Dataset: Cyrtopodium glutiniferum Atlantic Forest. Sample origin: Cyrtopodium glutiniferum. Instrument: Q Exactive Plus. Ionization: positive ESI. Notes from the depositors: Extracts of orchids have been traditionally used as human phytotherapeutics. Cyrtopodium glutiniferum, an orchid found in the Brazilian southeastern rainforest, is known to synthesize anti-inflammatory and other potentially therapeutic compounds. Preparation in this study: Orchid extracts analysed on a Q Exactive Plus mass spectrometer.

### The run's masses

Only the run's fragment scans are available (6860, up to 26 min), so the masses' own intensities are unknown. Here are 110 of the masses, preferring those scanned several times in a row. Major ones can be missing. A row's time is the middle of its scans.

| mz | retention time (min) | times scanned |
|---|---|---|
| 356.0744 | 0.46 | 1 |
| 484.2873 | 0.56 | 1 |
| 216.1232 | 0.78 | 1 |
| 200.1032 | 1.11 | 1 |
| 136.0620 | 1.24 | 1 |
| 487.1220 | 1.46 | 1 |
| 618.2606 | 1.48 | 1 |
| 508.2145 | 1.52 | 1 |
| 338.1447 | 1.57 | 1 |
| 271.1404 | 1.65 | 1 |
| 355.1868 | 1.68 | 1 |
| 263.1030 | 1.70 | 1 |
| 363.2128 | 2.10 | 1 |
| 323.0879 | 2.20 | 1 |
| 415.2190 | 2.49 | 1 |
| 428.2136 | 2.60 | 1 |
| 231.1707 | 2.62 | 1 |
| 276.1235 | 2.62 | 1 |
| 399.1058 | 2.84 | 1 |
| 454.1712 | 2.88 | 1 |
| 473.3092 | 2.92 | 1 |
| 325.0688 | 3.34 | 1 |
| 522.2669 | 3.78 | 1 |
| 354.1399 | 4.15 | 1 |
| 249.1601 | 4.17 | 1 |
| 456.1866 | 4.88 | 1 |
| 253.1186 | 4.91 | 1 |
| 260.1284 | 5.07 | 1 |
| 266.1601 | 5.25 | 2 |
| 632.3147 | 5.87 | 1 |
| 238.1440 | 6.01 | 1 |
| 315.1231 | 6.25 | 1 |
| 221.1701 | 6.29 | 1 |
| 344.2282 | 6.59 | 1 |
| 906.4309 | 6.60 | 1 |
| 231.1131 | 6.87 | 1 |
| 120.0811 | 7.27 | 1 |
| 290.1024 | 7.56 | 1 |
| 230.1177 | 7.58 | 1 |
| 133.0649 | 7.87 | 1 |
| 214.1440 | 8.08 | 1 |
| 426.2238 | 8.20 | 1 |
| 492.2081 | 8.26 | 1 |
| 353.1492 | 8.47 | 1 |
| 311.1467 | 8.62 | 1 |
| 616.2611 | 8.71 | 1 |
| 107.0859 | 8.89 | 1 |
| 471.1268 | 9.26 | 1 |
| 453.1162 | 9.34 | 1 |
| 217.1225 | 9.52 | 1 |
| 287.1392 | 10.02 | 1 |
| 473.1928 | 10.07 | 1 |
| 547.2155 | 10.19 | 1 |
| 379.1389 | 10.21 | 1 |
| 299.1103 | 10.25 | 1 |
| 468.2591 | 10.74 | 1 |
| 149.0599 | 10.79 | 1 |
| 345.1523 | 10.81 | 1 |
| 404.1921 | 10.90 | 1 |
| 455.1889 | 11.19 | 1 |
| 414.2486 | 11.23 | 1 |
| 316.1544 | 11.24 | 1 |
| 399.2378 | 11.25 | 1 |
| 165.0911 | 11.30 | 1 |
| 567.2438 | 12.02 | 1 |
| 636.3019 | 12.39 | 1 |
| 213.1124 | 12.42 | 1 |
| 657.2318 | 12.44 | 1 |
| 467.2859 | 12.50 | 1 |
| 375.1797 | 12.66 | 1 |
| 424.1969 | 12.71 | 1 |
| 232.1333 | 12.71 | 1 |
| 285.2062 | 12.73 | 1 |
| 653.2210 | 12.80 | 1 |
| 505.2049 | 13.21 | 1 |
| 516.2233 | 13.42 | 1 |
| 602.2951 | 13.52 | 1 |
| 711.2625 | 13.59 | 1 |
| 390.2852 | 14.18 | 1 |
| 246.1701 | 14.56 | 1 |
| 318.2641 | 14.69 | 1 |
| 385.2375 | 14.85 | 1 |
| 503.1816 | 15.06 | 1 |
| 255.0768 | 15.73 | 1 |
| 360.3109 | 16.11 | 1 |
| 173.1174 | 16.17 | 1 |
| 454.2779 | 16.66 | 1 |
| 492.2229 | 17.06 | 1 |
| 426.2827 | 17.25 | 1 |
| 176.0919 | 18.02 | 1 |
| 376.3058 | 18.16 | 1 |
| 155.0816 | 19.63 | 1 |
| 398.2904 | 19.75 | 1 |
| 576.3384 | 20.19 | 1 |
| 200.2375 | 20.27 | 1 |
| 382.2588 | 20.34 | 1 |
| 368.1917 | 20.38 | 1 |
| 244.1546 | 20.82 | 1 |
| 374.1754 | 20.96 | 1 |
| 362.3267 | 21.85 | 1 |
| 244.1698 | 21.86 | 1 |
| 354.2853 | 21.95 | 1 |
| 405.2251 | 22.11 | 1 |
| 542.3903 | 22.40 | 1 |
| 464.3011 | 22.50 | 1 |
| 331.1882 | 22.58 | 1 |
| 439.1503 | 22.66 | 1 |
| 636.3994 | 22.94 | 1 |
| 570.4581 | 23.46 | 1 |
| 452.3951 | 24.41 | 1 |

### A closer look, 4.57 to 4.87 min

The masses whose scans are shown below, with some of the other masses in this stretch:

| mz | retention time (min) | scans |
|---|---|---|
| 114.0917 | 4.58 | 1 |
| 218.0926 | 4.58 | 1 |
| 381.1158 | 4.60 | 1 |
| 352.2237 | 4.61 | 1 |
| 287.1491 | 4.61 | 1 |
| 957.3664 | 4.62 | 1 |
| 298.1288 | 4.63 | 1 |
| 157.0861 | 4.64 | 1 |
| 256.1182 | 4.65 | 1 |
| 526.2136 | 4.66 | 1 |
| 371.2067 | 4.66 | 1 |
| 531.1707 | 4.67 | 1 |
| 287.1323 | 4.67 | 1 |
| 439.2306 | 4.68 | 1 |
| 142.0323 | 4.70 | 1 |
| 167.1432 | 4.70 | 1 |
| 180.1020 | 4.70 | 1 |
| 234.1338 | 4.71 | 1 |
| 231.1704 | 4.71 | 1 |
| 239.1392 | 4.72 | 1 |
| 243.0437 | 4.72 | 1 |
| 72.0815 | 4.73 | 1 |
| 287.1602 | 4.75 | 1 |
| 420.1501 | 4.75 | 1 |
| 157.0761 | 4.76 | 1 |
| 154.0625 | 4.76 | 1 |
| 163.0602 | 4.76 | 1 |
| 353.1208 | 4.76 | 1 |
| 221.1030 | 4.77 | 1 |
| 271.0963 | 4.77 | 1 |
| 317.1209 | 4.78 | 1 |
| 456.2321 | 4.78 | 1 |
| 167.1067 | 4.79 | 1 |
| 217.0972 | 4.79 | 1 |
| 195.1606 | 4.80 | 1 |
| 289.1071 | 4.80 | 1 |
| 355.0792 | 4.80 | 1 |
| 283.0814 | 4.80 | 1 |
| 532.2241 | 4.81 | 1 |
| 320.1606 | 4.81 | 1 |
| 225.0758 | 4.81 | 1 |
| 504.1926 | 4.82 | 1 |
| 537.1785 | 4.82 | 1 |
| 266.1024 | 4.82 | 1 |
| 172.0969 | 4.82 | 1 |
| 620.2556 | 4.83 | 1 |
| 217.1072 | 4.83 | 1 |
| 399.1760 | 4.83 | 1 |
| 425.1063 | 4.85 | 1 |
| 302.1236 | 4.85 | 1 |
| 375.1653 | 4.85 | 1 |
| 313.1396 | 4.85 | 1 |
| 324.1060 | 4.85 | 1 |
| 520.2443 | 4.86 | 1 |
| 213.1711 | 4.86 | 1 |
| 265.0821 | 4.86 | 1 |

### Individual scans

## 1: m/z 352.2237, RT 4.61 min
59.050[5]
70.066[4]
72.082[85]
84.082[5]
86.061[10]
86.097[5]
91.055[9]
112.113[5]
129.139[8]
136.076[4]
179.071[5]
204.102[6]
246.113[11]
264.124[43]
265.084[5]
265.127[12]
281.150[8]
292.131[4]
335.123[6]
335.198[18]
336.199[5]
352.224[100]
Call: Ion C18H30N3O4+, likely [M+H]+ of C18H29N3O4; structure open.
Peak assignments:
  352.224 = C18H30N3O4+ (precursor)
  335.198 = C18H27N2O4+
  281.150 = C14H21N2O4+
  264.124 = C14H18NO4+
  204.102 = C12H14NO2+
  179.071 = C10H11O3+
  136.076 = C8H10NO+
  129.139 = C7H17N2+
  112.113 = C7H14N+
  91.055 = C7H7+
  86.097 = C5H12N+
  86.061 = C4H8NO+
  84.082 = C5H10N+
  72.082 = C4H10N+
  70.066 = C4H8N+
  59.050 = C3H7O+

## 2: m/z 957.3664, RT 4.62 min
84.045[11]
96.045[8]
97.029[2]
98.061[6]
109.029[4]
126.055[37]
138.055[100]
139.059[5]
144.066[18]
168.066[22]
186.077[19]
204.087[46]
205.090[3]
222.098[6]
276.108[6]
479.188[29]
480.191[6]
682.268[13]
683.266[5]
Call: Ion formula C38H61N4O24+; adduct and structure open. Class: Organooxygen compounds.
Peak assignments:
  683.266 = C26H43N4O17+
  682.268 = C27H44N3O17+
  222.098 = C8H16NO6+
  204.087 = C8H14NO5+
  186.077 = C8H12NO4+
  168.066 = C8H10NO3+
  144.066 = C6H10NO3+
  138.055 = C7H8NO2+
  126.055 = C6H8NO2+
  98.061 = C5H8NO+
  96.045 = C5H6NO+
  84.045 = C4H6NO+
Candidates, with the chance of each:
  CC(=O)NC1C(OC2C(CO)OC(OC3C(CO)OC(OC4C5COC(O5)C(NC(C)=O)C4OC(C)C(=O)O)C(NC(C)=O)C3O)C(NC(C)=O)C2OC(C)C(=O)O)OC(CO)C(O)C1O as [M+H]+ 0.27
  opyranose, CC(=O)NC1C(OC2C(CO)OC(OC3C(CO)OC(OC4C(CO)OC(O)C(NC(C)=O)C4OC(C)C(=O)O)C(NC(C)=O)C3O)C(NC(C)=O)C2OC(C)C(=O)O)OC(CO)C(O)C1O as [M+H-H2O]+ 0.11
  CC(=O)NC1C(O)OC(CO)C(OC2OC(CO)C(OC3OC(CO)C(OC4OC(CO)C(O)C(OC(C)C(=O)O)C4NC(C)=O)C(O)C3NC(C)=O)C(OC(C)C(=O)O)C2NC(C)=O)C1O as [M+H-H2O]+ 0.08
  not listed 0.54

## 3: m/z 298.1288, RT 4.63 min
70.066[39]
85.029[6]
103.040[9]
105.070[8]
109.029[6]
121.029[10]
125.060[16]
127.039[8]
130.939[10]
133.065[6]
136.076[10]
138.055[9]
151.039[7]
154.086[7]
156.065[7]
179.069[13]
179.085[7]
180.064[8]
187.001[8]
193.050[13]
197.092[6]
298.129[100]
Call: Ion formula C14H20NO6+; adduct and structure open.
Peak assignments:
  298.129 = C14H20NO6+ (precursor)
  193.050 = C10H9O4+
  156.065 = C7H10NO3+
  154.086 = C8H12NO2+
  151.039 = C8H7O3+
  138.055 = C7H8NO2+
  136.076 = C8H10NO+
  133.065 = C9H9O+
  127.039 = C6H7O3+
  125.060 = C7H9O2+
  121.029 = C7H5O2+
  109.029 = C6H5O2+
  105.070 = C8H9+
  103.040 = C4H7O3+
  85.029 = C4H5O2+
  70.066 = C4H8N+

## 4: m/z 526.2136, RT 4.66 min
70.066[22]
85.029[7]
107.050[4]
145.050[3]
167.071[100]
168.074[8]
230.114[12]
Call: Ion formula C21H36NO14+; adduct and structure open.
Peak assignments:
  167.071 = C9H11O3+
  85.029 = C4H5O2+

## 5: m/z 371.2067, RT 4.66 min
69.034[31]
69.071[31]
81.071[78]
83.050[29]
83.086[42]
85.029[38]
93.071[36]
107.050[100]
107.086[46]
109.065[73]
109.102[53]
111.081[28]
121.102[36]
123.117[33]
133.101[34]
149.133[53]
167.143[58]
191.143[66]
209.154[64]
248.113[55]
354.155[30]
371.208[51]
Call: Ion formula C19H31O7+; adduct and structure open.
Peak assignments:
  371.208 = C19H31O7+ (precursor)
  209.154 = C13H21O2+
  191.143 = C13H19O+
  167.143 = C11H19O+
  149.133 = C11H17+
  133.101 = C10H13+
  123.117 = C9H15+
  121.102 = C9H13+
  111.081 = C7H11O+
  109.102 = C8H13+
  109.065 = C7H9O+
  107.086 = C8H11+
  107.050 = C7H7O+
  93.071 = C7H9+
  85.029 = C4H5O2+
  83.086 = C6H11+
  83.050 = C5H7O+
  81.071 = C6H9+
  69.071 = C5H9+
  69.034 = C4H5O+

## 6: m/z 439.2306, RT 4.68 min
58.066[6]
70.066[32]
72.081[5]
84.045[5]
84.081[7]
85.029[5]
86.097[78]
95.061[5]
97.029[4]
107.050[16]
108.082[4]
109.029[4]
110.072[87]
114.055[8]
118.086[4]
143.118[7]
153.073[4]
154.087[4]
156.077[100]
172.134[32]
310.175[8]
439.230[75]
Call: Ion C19H31N6O6+, likely [M+H]+ of C19H30N6O6; structure open. Class: Polypeptides.
Peak assignments:
  439.230 = C19H31N6O6+ (precursor)
  172.134 = C9H18NO2+
  156.077 = C6H10N3O2+
  143.118 = C7H15N2O+
  114.055 = C5H8NO2+
  110.072 = C5H8N3+
  109.029 = C6H5O2+
  107.050 = C7H7O+
  95.061 = C5H7N2+
  86.097 = C5H12N+
  85.029 = C4H5O2+
  84.081 = C5H10N+
  84.045 = C4H6NO+
  72.081 = C4H10N+
  70.066 = C4H8N+
  58.066 = C3H8N+
Candidates for C19H30N6O6 [M+H]+, with the chance of each:
  CCCCC(NC(C)=O)C(=O)NC(CCC(N)=O)C(=O)NC(Cc1cnc[nH]1)C(=O)O 0.18
  CCC(C)C(NC(=O)C(CCC(N)=O)NC(C)=O)C(=O)NC(Cc1cnc[nH]1)C(=O)O (in silico) 0.03
  not listed 0.79

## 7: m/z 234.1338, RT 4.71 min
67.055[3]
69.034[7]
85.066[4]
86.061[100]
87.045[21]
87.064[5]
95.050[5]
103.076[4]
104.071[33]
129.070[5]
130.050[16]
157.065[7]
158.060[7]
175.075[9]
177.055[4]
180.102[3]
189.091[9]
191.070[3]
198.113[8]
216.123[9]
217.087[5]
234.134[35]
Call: [M+H]+, C10H19NO5, C(CCC(=O)O)NC(=O)C(O)C(C)(C)CO, Hopantenic acid [level 2]. Compound class: Organic acids and derivatives > Carboxylic acids and derivatives.
Peak assignments:
  234.134 = C10H20NO5+ (precursor)
  216.123 = C10H18NO4+
  198.113 = C10H16NO3+
  180.102 = C10H14NO2+
  130.050 = C5H8NO3+ from *C(=O)NCCCC(=O)O
  104.071 = C4H10NO2+ from *NCCCC(=O)O
  103.076 = C5H11O2+ from *C(O)C(C)(C)CO
  95.050 = C6H7O+
  87.045 = C4H7O2+ from *CCCC(=O)O
  86.061 = C4H8NO+
  85.066 = C5H9O+
  69.034 = C4H5O+
  67.055 = C5H7+

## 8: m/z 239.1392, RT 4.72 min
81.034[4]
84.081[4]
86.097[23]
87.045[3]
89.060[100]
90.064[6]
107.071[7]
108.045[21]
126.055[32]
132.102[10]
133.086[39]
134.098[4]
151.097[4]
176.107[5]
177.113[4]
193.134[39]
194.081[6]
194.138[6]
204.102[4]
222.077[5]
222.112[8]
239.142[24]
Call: Ion formula C12H19N2O3+; adduct and structure open. Class: Carboxylic acids and derivatives.
Peak assignments:
  239.142 = C12H19N2O3+ (precursor)
  194.081 = C10H12NO3+
  193.134 = C11H17N2O+
  176.107 = C11H14NO+
  132.102 = C6H14NO2+
  126.055 = C6H8NO2+
  108.045 = C6H6NO+
  107.071 = C4H11O3+
  86.097 = C5H12N+

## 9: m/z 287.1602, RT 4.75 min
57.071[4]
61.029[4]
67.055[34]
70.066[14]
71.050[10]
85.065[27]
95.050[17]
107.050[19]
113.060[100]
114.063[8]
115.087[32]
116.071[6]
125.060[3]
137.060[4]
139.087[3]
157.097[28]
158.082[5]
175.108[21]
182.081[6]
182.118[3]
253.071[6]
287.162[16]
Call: Ion C13H23N2O5+, likely [M+H]+ of C13H22N2O5; structure open. Class: Carboxylic acids and derivatives.
Peak assignments:
  287.162 = C13H23N2O5+ (precursor)
  182.081 = C9H12NO3+
  175.108 = C7H15N2O3+
  158.082 = C7H12NO3+
  157.097 = C7H13N2O2+
  137.060 = C8H9O2+
  116.071 = C5H10NO2+
  115.087 = C5H11N2O+
  113.060 = C6H9O2+
  107.050 = C7H7O+
  95.050 = C6H7O+
  85.065 = C5H9O+
  71.050 = C4H7O+
  70.066 = C4H8N+
  67.055 = C5H7+
  61.029 = C2H5O2+
Candidates for C13H22N2O5 [M+H]+, with the chance of each:
  CC(=O)NC(CCCNC(=O)C=C(C)CCO)C(=O)O (in silico) 0.07
  CC(=O)NC(C=O)CCCN(O)C(=O)C=C(C)CCO (in silico) 0.03
  not listed 0.90

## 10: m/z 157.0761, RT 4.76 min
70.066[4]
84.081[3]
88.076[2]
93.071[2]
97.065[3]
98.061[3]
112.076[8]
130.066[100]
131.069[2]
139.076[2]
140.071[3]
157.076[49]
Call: Ion C10H9N2+, likely [M+H]+ of C10H8N2; structure open.
Peak assignments:
  157.076 = C10H9N2+ (precursor)
  130.066 = C9H8N+

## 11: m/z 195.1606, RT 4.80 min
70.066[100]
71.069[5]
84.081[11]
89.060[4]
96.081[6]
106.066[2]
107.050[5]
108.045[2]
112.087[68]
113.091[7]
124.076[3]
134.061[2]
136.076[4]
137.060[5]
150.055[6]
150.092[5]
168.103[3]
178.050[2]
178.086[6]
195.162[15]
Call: Tentative composition C10H19N4+.
Peak assignments:
  195.162 = C10H19N4+ (precursor)
  112.087 = C5H10N3+
  96.081 = C6H10N+
  84.081 = C5H10N+
  70.066 = C4H8N+

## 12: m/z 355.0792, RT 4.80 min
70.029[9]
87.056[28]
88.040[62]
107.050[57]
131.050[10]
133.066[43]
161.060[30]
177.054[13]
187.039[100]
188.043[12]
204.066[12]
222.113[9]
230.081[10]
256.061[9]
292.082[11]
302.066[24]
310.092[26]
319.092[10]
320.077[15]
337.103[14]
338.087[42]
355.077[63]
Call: Small ions: 107.050 C7H7O+, 88.040 C3H6NO2+, 87.056 C3H7N2O+, 70.029 C3H4NO+.

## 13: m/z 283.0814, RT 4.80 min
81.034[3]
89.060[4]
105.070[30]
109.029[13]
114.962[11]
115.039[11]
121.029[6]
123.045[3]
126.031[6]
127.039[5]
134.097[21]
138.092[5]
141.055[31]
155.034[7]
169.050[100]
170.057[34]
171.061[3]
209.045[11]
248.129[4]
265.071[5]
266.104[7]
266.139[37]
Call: Ion C13H15O7+, likely [M+H]+ of C13H14O7; structure open.
Peak assignments:
  265.071 = C13H13O6+
  209.045 = C10H9O5+
  170.057 = C8H10O4+•
  169.050 = C8H9O4+
  155.034 = C7H7O4+
  141.055 = C7H9O3+
  127.039 = C6H7O3+
  121.029 = C7H5O2+
  115.039 = C5H7O3+
  109.029 = C6H5O2+
  105.070 = C8H9+
  89.060 = C4H9O2+

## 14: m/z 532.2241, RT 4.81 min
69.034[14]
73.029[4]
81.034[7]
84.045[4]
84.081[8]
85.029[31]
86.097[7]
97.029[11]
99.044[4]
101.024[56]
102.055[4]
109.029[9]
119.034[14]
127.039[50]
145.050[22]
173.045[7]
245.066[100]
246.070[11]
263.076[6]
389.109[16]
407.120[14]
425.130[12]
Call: Ion C20H38NO15+, likely [M+NH4]+ of C20H34O15; structure open.
Peak assignments:
  263.076 = C10H15O8+
  245.066 = C10H13O7+
  173.045 = C7H9O5+
  145.050 = C6H9O4+
  127.039 = C6H7O3+
  119.034 = C4H7O4+
  109.029 = C6H5O2+
  101.024 = C4H5O3+
  99.044 = C5H7O2+
  97.029 = C5H5O2+
  85.029 = C4H5O2+
  81.034 = C5H5O+
  73.029 = C3H5O2+
  69.034 = C4H5O+

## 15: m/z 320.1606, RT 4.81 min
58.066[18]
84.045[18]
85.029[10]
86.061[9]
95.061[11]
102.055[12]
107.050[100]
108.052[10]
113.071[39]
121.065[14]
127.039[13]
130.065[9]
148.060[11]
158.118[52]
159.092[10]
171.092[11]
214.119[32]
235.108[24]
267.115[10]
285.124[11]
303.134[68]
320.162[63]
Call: Tentative composition C16H22N3O4+. This spectrum alone may not be enough to confirm it.
Peak assignments:
  320.162 = C16H22N3O4+ (precursor)
  267.115 = C16H15N2O2+
  235.108 = C12H15N2O3+
  214.119 = C9H16N3O3+
  171.092 = C11H11N2+
  159.092 = C10H11N2+
  158.118 = C8H16NO2+
  148.060 = C5H10NO4+
  130.065 = C9H8N+
  127.039 = C6H7O3+
  121.065 = C8H9O+
  113.071 = C5H9N2O+
  107.050 = C7H7O+
  102.055 = C4H8NO2+
  95.061 = C5H7N2+
  86.061 = C4H8NO+
  85.029 = C4H5O2+
  84.045 = C4H6NO+
  58.066 = C3H8N+
Candidates for C16H21N3O4 [M+H]+, with the chance of each:
  Gly-Phe-Pro, NCC(=O)NC(Cc1ccccc1)C(=O)N1CCCC1C(=O)O 0.07
  Gly-Pro-Phe, NCC(=O)N1CCCC1C(=O)NC(Cc1ccccc1)C(=O)O 0.03
  not listed 0.90

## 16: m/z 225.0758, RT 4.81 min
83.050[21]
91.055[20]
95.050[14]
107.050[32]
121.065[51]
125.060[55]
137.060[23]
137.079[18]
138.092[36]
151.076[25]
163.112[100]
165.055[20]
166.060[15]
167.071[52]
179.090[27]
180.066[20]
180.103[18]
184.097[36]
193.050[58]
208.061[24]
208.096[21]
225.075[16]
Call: Ion C11H13O5+, likely [M+H]+ of C11H12O5; structure open.
Peak assignments:
  225.075 = C11H13O5+ (precursor)
  193.050 = C10H9O4+
  167.071 = C9H11O3+
  165.055 = C9H9O3+
  151.076 = C9H11O2+
  137.060 = C8H9O2+
  125.060 = C7H9O2+
  121.065 = C8H9O+
  107.050 = C7H7O+
  95.050 = C6H7O+
  91.055 = C7H7+
  83.050 = C5H7O+

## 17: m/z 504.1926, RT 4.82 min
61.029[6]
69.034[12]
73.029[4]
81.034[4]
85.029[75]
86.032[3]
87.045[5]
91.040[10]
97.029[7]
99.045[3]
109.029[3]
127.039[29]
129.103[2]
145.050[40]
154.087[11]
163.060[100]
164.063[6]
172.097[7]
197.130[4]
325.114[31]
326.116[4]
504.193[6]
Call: Tentative composition C18H34NO15+.
Peak assignments:
  504.193 = C18H34NO15+ (precursor)
  325.114 = C12H21O10+
  172.097 = C8H14NO3+
  163.060 = C6H11O5+
  154.087 = C8H12NO2+
  145.050 = C6H9O4+
  127.039 = C6H7O3+
  97.029 = C5H5O2+
  91.040 = C3H7O3+
  87.045 = C4H7O2+
  85.029 = C4H5O2+
  73.029 = C3H5O2+
  69.034 = C4H5O+
  61.029 = C2H5O2+

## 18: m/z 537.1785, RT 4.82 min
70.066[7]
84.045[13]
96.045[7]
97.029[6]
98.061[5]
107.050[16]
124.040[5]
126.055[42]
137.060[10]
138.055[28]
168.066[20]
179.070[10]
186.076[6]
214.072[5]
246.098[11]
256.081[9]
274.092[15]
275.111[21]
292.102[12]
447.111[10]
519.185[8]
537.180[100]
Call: Appears at about the same time as scan 14, and together they fit one molecule, C20H34O15, as [M+NH4]+ there and [M+Na]+ here. Going by this scan only: Small ions: 168.066 C8H10NO3+, 138.055 C7H8NO2+, 126.055 C6H8NO2+, 124.040 C6H6NO2+, 107.050 C7H7O+, 98.061 C5H8NO+, 97.029 C5H5O2+, 96.045 C5H6NO+, 84.045 C4H6NO+, 70.066 C4H8N+. Possible markers: 84.045 (glutamate or glutamine fragment), 70.066 (proline immonium).

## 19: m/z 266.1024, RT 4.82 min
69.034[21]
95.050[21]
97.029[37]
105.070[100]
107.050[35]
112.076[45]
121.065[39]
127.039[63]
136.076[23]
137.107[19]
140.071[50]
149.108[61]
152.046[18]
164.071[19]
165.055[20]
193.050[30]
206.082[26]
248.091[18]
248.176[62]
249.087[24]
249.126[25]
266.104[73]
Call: Ion formula C13H16NO5+; adduct and structure open.
Peak assignments:
  266.104 = C13H16NO5+ (precursor)
  206.082 = C11H12NO3+
  193.050 = C10H9O4+
  165.055 = C9H9O3+
  164.071 = C9H10NO2+
  140.071 = C7H10NO2+
  136.076 = C8H10NO+
  127.039 = C6H7O3+
  121.065 = C8H9O+
  112.076 = C6H10NO+
  107.050 = C7H7O+
  105.070 = C8H9+
  97.029 = C5H5O2+
  95.050 = C6H7O+
  69.034 = C4H5O+

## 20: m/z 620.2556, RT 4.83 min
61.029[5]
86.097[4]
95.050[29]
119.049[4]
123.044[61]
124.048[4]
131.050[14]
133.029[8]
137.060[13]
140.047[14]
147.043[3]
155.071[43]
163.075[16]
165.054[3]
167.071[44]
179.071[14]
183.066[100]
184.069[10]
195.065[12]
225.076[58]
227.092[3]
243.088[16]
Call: Ion C27H42NO15+, likely [M+NH4]+ of C27H38O15; structure open.
Peak assignments:
  243.088 = C11H15O6+
  225.076 = C11H13O5+
  195.065 = C10H11O4+
  183.066 = C9H11O4+
  179.071 = C10H11O3+
  167.071 = C9H11O3+
  163.075 = C10H11O2+
  155.071 = C8H11O3+
  140.047 = C7H8O3+•
  137.060 = C8H9O2+
  133.029 = C8H5O2+
  131.050 = C9H7O+
  123.044 = C7H7O2+
  119.049 = C8H7O+
  95.050 = C6H7O+
  61.029 = C2H5O2+
Candidates for C27H38O15 [M+NH4]+, with the chance of each:
  COc1cc(C(O)C(CO)Oc2c(OC)cc(C(O)C(O)CO)cc2OC)ccc1OC1OC(CO)C(O)C(O)C1O (in silico) 0.09
  COc1cc(C(OC2OC(CO)C(O)C(O)C2O)C(CO)Oc2c(OC)cc(C(O)C(O)CO)cc2OC)ccc1O (in silico) 0.05
  not listed 0.86

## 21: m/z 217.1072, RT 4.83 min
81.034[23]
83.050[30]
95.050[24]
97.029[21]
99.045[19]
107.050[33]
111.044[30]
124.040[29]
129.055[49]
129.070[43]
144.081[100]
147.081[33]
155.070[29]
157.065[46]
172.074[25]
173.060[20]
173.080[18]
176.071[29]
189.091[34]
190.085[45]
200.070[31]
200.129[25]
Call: Small ions: 155.070 C8H11O3+, 144.081 C10H10N+, 129.055 C6H9O3+, 111.044 C6H7O2+, 99.045 C5H7O2+, 97.029 C5H5O2+, 95.050 C6H7O+, 83.050 C5H7O+, 81.034 C5H5O+.

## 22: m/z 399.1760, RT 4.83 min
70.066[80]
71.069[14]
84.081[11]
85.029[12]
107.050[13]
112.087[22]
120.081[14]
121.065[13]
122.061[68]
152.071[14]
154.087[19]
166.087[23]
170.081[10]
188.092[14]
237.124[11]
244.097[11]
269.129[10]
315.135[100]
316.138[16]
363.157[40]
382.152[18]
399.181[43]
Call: Precursor loses 2 H2O to 363.157, C6H10O5 to 237.124. Tentative formulas, best first: C18H27N2O8+ 0.87. Assuming C18H27N2O8+: fragments: 382.152 C18H24NO8+, 363.157 C18H23N2O6+, 315.135 C17H19N2O4+, 237.124 C12H17N2O3+, 188.092 C8H14NO4+, 166.087 C9H12NO2+, 154.087 C8H12NO2+, 152.071 C8H10NO2+, 122.061 C7H8NO+, 121.065 C8H9O+, 120.081 C8H10N+, 107.050 C7H7O+, 85.029 C4H5O2+, 84.081 C5H10N+, 70.066 C4H8N+.

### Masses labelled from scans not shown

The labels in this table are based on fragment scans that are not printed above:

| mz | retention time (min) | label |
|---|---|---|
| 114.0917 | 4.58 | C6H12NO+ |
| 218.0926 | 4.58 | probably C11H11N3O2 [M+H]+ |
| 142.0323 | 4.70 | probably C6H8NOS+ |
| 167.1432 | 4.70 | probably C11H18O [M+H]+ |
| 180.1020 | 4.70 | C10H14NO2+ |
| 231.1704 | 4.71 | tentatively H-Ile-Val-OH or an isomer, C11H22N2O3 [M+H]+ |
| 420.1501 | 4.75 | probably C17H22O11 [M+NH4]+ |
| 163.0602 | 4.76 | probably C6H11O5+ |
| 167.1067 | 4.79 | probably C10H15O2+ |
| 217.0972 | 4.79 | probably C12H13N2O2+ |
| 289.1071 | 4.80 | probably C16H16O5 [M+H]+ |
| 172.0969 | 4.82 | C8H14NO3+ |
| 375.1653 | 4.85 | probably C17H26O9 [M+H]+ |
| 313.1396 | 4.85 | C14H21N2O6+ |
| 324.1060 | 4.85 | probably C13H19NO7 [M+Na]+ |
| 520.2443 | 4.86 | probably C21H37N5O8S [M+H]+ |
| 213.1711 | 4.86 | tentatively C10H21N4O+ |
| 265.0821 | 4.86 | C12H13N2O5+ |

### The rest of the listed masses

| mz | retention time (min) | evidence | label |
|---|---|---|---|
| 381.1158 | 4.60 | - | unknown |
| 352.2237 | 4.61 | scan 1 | probably C18H29N3O4 [M+H]+ |
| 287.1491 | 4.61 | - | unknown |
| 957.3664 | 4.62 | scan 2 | C38H61N4O24+ |
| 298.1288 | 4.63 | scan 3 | C14H20NO6+ |
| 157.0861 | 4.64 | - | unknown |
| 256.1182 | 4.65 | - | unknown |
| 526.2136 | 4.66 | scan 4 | C21H36NO14+ |
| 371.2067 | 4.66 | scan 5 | C19H31O7+ |
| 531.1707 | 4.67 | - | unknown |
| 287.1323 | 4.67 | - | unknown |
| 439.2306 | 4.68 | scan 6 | probably C19H30N6O6 [M+H]+ |
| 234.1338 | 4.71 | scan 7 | putatively Hopantenic acid, C10H19NO5 [M+H]+ |
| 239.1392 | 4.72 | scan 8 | C12H19N2O3+ |
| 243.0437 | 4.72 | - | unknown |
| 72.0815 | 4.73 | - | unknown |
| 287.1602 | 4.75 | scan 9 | probably C13H22N2O5 [M+H]+ |
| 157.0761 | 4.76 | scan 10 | probably C10H8N2 [M+H]+ |
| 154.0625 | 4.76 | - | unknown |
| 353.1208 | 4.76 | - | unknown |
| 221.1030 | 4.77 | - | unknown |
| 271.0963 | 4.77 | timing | probably [M+H-H2O]+ of the molecule that gives 289.1071 (C16H16O5) |
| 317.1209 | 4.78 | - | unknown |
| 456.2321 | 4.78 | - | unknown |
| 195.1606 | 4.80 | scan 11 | tentatively C10H19N4+ |
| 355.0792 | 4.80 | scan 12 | unknown |
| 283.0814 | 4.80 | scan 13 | probably C13H14O7 [M+H]+ |
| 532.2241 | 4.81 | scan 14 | probably C20H34O15 [M+NH4]+ |
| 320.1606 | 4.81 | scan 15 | tentatively C16H22N3O4+ |
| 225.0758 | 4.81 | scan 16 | probably C11H12O5 [M+H]+ |
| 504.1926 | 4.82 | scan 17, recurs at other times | tentatively C18H34NO15+ (perhaps background, or a peak's tail) |
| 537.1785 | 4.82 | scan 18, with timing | probably [M+Na]+ of the molecule that gives 532.2241 (C20H34O15) |
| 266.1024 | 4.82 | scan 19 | C13H16NO5+ |
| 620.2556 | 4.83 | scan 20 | probably C27H38O15 [M+NH4]+ |
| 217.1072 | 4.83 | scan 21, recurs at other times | unknown (perhaps background, or a peak's tail) |
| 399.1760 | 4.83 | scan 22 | unknown |
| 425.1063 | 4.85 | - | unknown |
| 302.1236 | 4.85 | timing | probably [M+H]+ of the molecule that gives 324.1060 (C13H19NO7) |

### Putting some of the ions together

- At 4.80 min, 2 masses probably come from one molecule, C16H16O5: 289.1071 [M+H]+ and 271.0963 [M+H-H2O]+.
- At 4.81 min, 2 masses probably come from one molecule, C20H34O15: 532.2241 [M+NH4]+ and 537.1785 [M+Na]+.
- At 4.85 min, 2 masses probably come from one molecule, C13H19NO7: 324.1060 [M+Na]+ and 302.1236 [M+H]+.